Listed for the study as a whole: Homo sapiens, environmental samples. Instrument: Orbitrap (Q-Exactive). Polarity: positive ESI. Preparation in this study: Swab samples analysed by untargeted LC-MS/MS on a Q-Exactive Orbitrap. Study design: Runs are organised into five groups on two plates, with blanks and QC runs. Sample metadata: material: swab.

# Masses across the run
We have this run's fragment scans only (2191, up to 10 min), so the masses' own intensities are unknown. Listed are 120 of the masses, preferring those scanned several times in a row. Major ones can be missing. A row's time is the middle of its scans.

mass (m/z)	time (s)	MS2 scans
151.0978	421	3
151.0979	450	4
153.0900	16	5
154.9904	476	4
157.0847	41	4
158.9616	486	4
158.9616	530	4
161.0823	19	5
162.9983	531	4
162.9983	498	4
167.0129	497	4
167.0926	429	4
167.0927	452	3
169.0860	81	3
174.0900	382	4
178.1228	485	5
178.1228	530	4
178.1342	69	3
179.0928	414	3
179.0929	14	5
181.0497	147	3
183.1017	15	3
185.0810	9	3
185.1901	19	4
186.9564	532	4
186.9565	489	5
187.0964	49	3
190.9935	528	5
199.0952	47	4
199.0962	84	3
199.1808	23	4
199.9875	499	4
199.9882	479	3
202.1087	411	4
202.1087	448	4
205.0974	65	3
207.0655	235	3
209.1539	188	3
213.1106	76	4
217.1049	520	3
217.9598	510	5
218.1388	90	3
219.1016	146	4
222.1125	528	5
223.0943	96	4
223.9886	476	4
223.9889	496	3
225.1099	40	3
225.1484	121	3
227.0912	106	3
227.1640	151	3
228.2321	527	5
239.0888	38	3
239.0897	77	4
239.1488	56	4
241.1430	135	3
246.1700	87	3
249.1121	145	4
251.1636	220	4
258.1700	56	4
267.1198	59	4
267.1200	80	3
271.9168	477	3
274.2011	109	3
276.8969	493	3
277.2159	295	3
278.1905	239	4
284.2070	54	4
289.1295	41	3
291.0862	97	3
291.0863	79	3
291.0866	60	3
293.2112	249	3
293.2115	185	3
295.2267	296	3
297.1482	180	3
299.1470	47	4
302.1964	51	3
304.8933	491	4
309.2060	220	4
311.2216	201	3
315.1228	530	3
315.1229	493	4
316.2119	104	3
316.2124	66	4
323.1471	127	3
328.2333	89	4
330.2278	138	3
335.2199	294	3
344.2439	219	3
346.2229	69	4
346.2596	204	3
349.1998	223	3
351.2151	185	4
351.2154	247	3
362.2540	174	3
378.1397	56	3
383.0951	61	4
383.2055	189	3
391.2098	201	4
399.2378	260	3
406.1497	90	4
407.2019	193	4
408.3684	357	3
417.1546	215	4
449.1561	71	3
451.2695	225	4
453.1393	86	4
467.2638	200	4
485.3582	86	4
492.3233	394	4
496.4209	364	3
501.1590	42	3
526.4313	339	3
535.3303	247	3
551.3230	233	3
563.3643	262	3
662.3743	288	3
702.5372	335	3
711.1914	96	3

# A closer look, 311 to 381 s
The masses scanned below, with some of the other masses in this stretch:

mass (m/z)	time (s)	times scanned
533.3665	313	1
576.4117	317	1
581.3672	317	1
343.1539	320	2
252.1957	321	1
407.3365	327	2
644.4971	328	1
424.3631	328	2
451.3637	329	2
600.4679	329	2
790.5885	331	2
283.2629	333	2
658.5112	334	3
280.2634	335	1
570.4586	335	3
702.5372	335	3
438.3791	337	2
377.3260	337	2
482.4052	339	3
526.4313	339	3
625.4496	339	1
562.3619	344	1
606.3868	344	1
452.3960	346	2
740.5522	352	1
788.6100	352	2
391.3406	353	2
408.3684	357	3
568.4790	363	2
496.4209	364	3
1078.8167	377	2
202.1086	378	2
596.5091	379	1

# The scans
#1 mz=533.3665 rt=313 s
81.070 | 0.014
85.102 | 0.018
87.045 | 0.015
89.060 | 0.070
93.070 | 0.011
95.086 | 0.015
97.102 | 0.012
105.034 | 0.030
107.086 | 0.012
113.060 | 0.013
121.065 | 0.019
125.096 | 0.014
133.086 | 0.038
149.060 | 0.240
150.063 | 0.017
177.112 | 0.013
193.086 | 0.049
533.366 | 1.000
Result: C26H54NaO9+; most likely C26H54O9 as [M+Na]+. No structure assigned. Likely class: Organooxygen compounds. This ion alone may not settle the call.
Peaks: 533.366 C26H54NaO9+ (precursor); 193.086 C11H13O3+; 177.112 C8H17O4+; 149.060 C9H9O2+; 133.086 C6H13O3+; 121.065 C8H9O+; 113.060 C6H9O2+; 107.086 C8H11+; 105.034 C7H5O+; 97.102 C7H13+; 95.086 C7H11+; 93.070 C7H9+; 89.060 C4H9O2+; 87.045 C4H7O2+; 85.102 C6H13+; 81.070 C6H9+

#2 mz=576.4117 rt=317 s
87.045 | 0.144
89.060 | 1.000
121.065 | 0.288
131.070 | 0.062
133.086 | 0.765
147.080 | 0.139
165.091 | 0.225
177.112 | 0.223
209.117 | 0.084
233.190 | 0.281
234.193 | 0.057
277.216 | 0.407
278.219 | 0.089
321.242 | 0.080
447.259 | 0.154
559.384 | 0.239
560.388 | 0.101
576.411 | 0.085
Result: Tentatively Anapoe-X-114, CC(C)(C)CC(C)(C)c1ccc(OCCOCCOCCOCCOCCOCCOCCOCCO)cc1 (C30H54O9, [M+NH4]+).
Structure candidates for C30H54O9 [M+NH4]+, most likely first: Anapoe-X-114, CC(C)(C)CC(C)(C)c1ccc(OCCOCCOCCOCCOCCOCCOCCOCCO)cc1, p=0.52; CCCCCCCCc1ccc(OCCOCCOCCOCCOCCOCCOCCOCCO)cc1, p=0.11; something else, p=0.37
Peaks: 576.411 C30H58NO9+ (precursor); 559.384 C30H55O9+ loss of NH3; 447.259 C22H39O9+ loss of C8H19N; 277.216 C18H29O2+; 233.190 C16H25O+; 209.117 C12H17O3+; 177.112 C8H17O4+; 165.091 C10H13O2+; 147.080 C10H11O+; 133.086 C6H13O3+; 131.070 C6H11O3+; 121.065 C8H9O+; 89.060 C4H9O2+; 87.045 C4H7O2+

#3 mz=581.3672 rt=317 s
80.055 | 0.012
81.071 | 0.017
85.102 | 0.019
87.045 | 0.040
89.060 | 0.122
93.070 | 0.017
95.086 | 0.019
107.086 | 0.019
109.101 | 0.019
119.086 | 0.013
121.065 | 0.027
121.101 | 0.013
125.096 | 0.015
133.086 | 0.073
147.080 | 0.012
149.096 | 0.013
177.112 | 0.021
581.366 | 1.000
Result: Comes out with scan 2, and together they fit one molecule, C30H54O9, as [M+NH4]+ there and [M+Na]+ here. That would make the ion C30H54NaO9+.
Peaks: 581.366 C30H54NaO9+ (precursor); 177.112 C8H17O4+; 149.096 C10H13O+; 147.080 C10H11O+; 133.086 C6H13O3+; 121.101 C9H13+; 121.065 C8H9O+; 119.086 C9H11+; 109.101 C8H13+; 107.086 C8H11+; 95.086 C7H11+; 93.070 C7H9+; 89.060 C4H9O2+; 87.045 C4H7O2+; 85.102 C6H13+; 81.071 C6H9+

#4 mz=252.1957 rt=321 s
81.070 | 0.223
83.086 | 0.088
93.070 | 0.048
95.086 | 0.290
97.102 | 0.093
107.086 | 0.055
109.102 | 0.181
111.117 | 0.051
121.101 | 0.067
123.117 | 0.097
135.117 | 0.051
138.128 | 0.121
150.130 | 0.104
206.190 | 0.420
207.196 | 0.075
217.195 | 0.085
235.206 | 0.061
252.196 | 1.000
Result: Ion formula C15H26NO2+; adduct and structure open.
Peaks: 252.196 C15H26NO2+ (precursor); 206.190 C14H24N+ loss of CH2O2; 138.128 C9H16N+ loss of C6H10O2; 135.117 C10H15+ loss of C5H11NO2; 123.117 C9H15+ loss of C6H11NO2; 121.101 C9H13+ loss of C6H13NO2; 111.117 C8H15+ loss of C7H11NO2; 109.102 C8H13+ loss of C7H13NO2; 107.086 C8H11+ loss of C7H15NO2; 97.102 C7H13+ loss of C8H13NO2; 95.086 C7H11+ loss of C8H15NO2; 93.070 C7H9+ loss of C8H17NO2; 83.086 C6H11+ loss of C9H15NO2; 81.070 C6H9+ loss of C9H17NO2

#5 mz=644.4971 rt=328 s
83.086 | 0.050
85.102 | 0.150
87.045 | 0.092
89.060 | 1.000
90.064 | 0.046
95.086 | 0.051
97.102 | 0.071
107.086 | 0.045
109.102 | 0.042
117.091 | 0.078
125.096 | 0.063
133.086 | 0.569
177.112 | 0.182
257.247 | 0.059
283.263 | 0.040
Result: Ion formula C32H70NO11+; adduct and structure open. Likely class: Organooxygen compounds.
Peaks: 283.263 C18H35O2+; 257.247 C16H33O2+; 177.112 C8H17O4+; 133.086 C6H13O3+; 117.091 C6H13O2+; 109.102 C8H13+; 107.086 C8H11+; 97.102 C7H13+; 95.086 C7H11+; 89.060 C4H9O2+; 87.045 C4H7O2+; 85.102 C6H13+; 83.086 C6H11+

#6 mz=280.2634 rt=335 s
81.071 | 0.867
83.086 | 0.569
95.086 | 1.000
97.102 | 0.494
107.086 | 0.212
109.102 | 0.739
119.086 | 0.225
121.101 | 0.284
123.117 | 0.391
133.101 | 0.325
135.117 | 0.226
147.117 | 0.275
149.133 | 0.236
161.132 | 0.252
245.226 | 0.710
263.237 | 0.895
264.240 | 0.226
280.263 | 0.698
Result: Ion formula C18H34NO+; adduct and structure open. Likely class: Fatty Acyls.
Peaks: 280.263 C18H34NO+ (precursor); 263.237 C18H31O+ loss of NH3; 245.226 C18H29+ loss of H2O + NH3; 149.133 C11H17+ loss of C7H17NO; 147.117 C11H15+; 135.117 C10H15+ loss of C8H19NO; 133.101 C10H13+; 123.117 C9H15+ loss of C9H19NO; 121.101 C9H13+ loss of C9H21NO; 119.086 C9H11+; 109.102 C8H13+ loss of C10H21NO; 107.086 C8H11+ loss of C10H23NO; 97.102 C7H13+ loss of C11H21NO; 95.086 C7H11+ loss of C11H23NO; 83.086 C6H11+ loss of C12H23NO; 81.071 C6H9+ loss of C12H25NO

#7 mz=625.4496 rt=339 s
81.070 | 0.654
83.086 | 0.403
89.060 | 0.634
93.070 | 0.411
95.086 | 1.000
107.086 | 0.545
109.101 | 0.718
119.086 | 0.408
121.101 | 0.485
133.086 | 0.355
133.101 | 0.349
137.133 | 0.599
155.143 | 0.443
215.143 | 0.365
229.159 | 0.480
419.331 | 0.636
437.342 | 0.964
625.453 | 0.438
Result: Ion formula C39H61O6+; adduct and structure open.
Peaks: 625.453 C39H61O6+ (precursor); 437.342 C30H45O2+ loss of C9H16O4; 419.331 C30H43O+; 229.159 C16H21O+; 215.143 C15H19O+; 155.143 C10H19O+; 137.133 C10H17+; 133.101 C10H13+; 121.101 C9H13+; 119.086 C9H11+; 109.101 C8H13+; 107.086 C8H11+; 95.086 C7H11+; 93.070 C7H9+; 83.086 C6H11+; 81.070 C6H9+

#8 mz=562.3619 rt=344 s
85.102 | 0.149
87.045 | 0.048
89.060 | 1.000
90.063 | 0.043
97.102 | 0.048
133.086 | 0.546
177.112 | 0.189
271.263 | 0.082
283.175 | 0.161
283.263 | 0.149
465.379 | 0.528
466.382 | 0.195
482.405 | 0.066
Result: C25H56NO10S+; most likely C25H52O10S as [M+NH4]+. No structure assigned. Likely class: Organic sulfuric acids and derivatives.
Structure candidates for C25H52O10S [M+NH4]+, most likely first: CCCCCCCCCCCCCOCCOCCOCCOCCOCCOCCOS(=O)(=O)O, p=0.47; something else, p=0.53
Peaks: 465.379 C25H53O7+ loss of H3NO3S; 283.263 C18H35O2+; 283.175 C12H27O7+; 271.263 C17H35O2+; 177.112 C8H17O4+; 133.086 C6H13O3+; 97.102 C7H13+; 89.060 C4H9O2+; 87.045 C4H7O2+; 85.102 C6H13+

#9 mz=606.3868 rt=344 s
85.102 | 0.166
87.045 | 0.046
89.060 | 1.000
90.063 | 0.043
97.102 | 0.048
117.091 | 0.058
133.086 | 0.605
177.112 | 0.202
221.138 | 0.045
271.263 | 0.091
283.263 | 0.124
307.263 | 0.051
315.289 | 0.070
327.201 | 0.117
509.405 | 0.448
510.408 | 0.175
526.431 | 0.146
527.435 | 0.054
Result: C27H60NO11S+; most likely C27H56O11S as [M+NH4]+. No structure assigned. Likely class: Organic sulfuric acids and derivatives.
Structure candidates for C27H56O11S [M+NH4]+, most likely first: CCCCCCCCCCCCCOCCOCCOCCOCCOCCOCCOCCOS(=O)(=O)O, p=0.47; something else, p=0.53
Peaks: 509.405 C27H57O8+ loss of H3NO3S; 327.201 C14H31O8+; 315.289 C19H39O3+; 307.263 C20H35O2+; 283.263 C18H35O2+; 271.263 C17H35O2+; 221.138 C10H21O5+; 177.112 C8H17O4+; 133.086 C6H13O3+; 117.091 C6H13O2+; 97.102 C7H13+; 89.060 C4H9O2+; 87.045 C4H7O2+; 85.102 C6H13+

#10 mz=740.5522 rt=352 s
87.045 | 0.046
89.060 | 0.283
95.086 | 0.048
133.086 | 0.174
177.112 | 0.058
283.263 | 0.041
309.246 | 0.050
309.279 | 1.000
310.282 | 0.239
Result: C38H78NO12+; most likely C38H74O12 as [M+NH4]+. No structure assigned. Likely class: Fatty Acyls.
Structure candidates for C38H74O12 [M+NH4]+, most likely first: CCCCCCCCC=CCCCCCCCC(=O)OCCOCCOCCOCCOCCOCCOCCOCCOCCOCCO (in silico), p=0.22; something else, p=0.78
Peaks: 309.279 C20H37O2+; 283.263 C18H35O2+; 177.112 C8H17O4+; 133.086 C6H13O3+; 95.086 C7H11+; 89.060 C4H9O2+; 87.045 C4H7O2+

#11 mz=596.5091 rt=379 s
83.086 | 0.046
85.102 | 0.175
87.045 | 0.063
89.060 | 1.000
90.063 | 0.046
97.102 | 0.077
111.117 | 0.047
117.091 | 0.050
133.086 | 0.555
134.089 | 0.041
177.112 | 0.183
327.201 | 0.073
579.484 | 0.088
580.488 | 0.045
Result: C32H70NO8+; most likely C32H66O8 as [M+NH4]+. No structure assigned. Likely class: Organooxygen compounds.
Structure candidates for C32H66O8 [M+NH4]+, most likely first: CCCCCCCCCCCCCCCCCCOCCOCCOCCOCCOCCOCCOCCO, p=0.51; something else, p=0.49
Peaks: 579.484 C32H67O8+ loss of NH3; 327.201 C14H31O8+; 117.091 C6H13O2+; 111.117 C8H15+; 97.102 C7H13+; 87.045 C4H7O2+; 85.102 C6H13+; 83.086 C6H11+

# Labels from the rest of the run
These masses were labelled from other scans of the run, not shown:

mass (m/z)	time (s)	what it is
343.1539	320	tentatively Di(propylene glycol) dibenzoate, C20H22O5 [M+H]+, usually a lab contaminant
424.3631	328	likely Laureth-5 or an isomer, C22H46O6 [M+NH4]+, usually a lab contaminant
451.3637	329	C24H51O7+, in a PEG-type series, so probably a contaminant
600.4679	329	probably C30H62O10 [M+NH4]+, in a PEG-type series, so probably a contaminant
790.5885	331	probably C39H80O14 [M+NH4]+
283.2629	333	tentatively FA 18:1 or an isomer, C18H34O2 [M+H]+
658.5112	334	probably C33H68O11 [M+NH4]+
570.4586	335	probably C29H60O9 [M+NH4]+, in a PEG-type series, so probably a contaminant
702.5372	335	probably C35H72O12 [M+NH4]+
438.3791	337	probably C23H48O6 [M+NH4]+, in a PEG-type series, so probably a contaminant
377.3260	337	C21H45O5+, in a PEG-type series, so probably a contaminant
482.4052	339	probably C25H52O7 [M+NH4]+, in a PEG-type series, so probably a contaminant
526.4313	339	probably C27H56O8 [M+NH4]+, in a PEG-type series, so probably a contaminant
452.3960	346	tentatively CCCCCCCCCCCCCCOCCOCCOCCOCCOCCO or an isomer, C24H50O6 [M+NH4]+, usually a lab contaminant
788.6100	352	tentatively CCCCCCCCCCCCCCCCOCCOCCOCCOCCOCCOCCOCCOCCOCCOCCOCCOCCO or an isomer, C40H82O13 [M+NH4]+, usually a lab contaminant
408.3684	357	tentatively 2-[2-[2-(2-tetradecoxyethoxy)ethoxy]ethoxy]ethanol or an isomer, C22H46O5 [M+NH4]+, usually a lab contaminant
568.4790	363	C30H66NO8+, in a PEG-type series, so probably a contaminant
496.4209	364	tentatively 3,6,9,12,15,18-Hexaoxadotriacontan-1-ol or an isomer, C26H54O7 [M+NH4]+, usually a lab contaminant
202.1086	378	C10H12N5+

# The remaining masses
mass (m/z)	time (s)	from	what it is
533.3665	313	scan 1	probably C26H54O9 [M+Na]+
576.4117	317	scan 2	tentatively Anapoe-X-114, C30H54O9 [M+NH4]+, usually a lab contaminant
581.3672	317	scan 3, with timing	probably [M+Na]+ of the molecule that gives 576.4117 (tentatively Anapoe-X-114), usually a lab contaminant
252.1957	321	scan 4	C15H26NO2+
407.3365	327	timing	probably [M+H]+ of the molecule that gives 424.3631 (likely Laureth-5 or an isomer), usually a lab contaminant
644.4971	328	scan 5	C32H70NO11+
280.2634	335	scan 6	C18H34NO+
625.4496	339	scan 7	C39H61O6+
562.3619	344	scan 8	probably C25H52O10S [M+NH4]+
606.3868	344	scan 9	probably C27H56O11S [M+NH4]+
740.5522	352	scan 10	probably C38H74O12 [M+NH4]+
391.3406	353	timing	probably [M+H]+ of the molecule that gives 408.3684 (C22H46O5), usually a lab contaminant
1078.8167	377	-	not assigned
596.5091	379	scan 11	probably C32H66O8 [M+NH4]+

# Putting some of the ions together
- At 317 s, 2 masses probably come from one molecule, tentatively Anapoe-X-114 (C30H54O9), usually a lab contaminant: 576.4117 [M+NH4]+ and 581.3672 [M+Na]+.
- At 328 s, 2 masses probably come from one molecule, likely Laureth-5 or an isomer (C22H46O6), usually a lab contaminant: 424.3631 [M+NH4]+ and 407.3365 [M+H]+.
- At 357 s, 2 masses probably come from one molecule, tentatively 2-[2-[2-(2-tetradecoxyethoxy)ethoxy]ethoxy]ethanol or an isomer (C22H46O5), usually a lab contaminant: 408.3684 [M+NH4]+ and 391.3406 [M+H]+.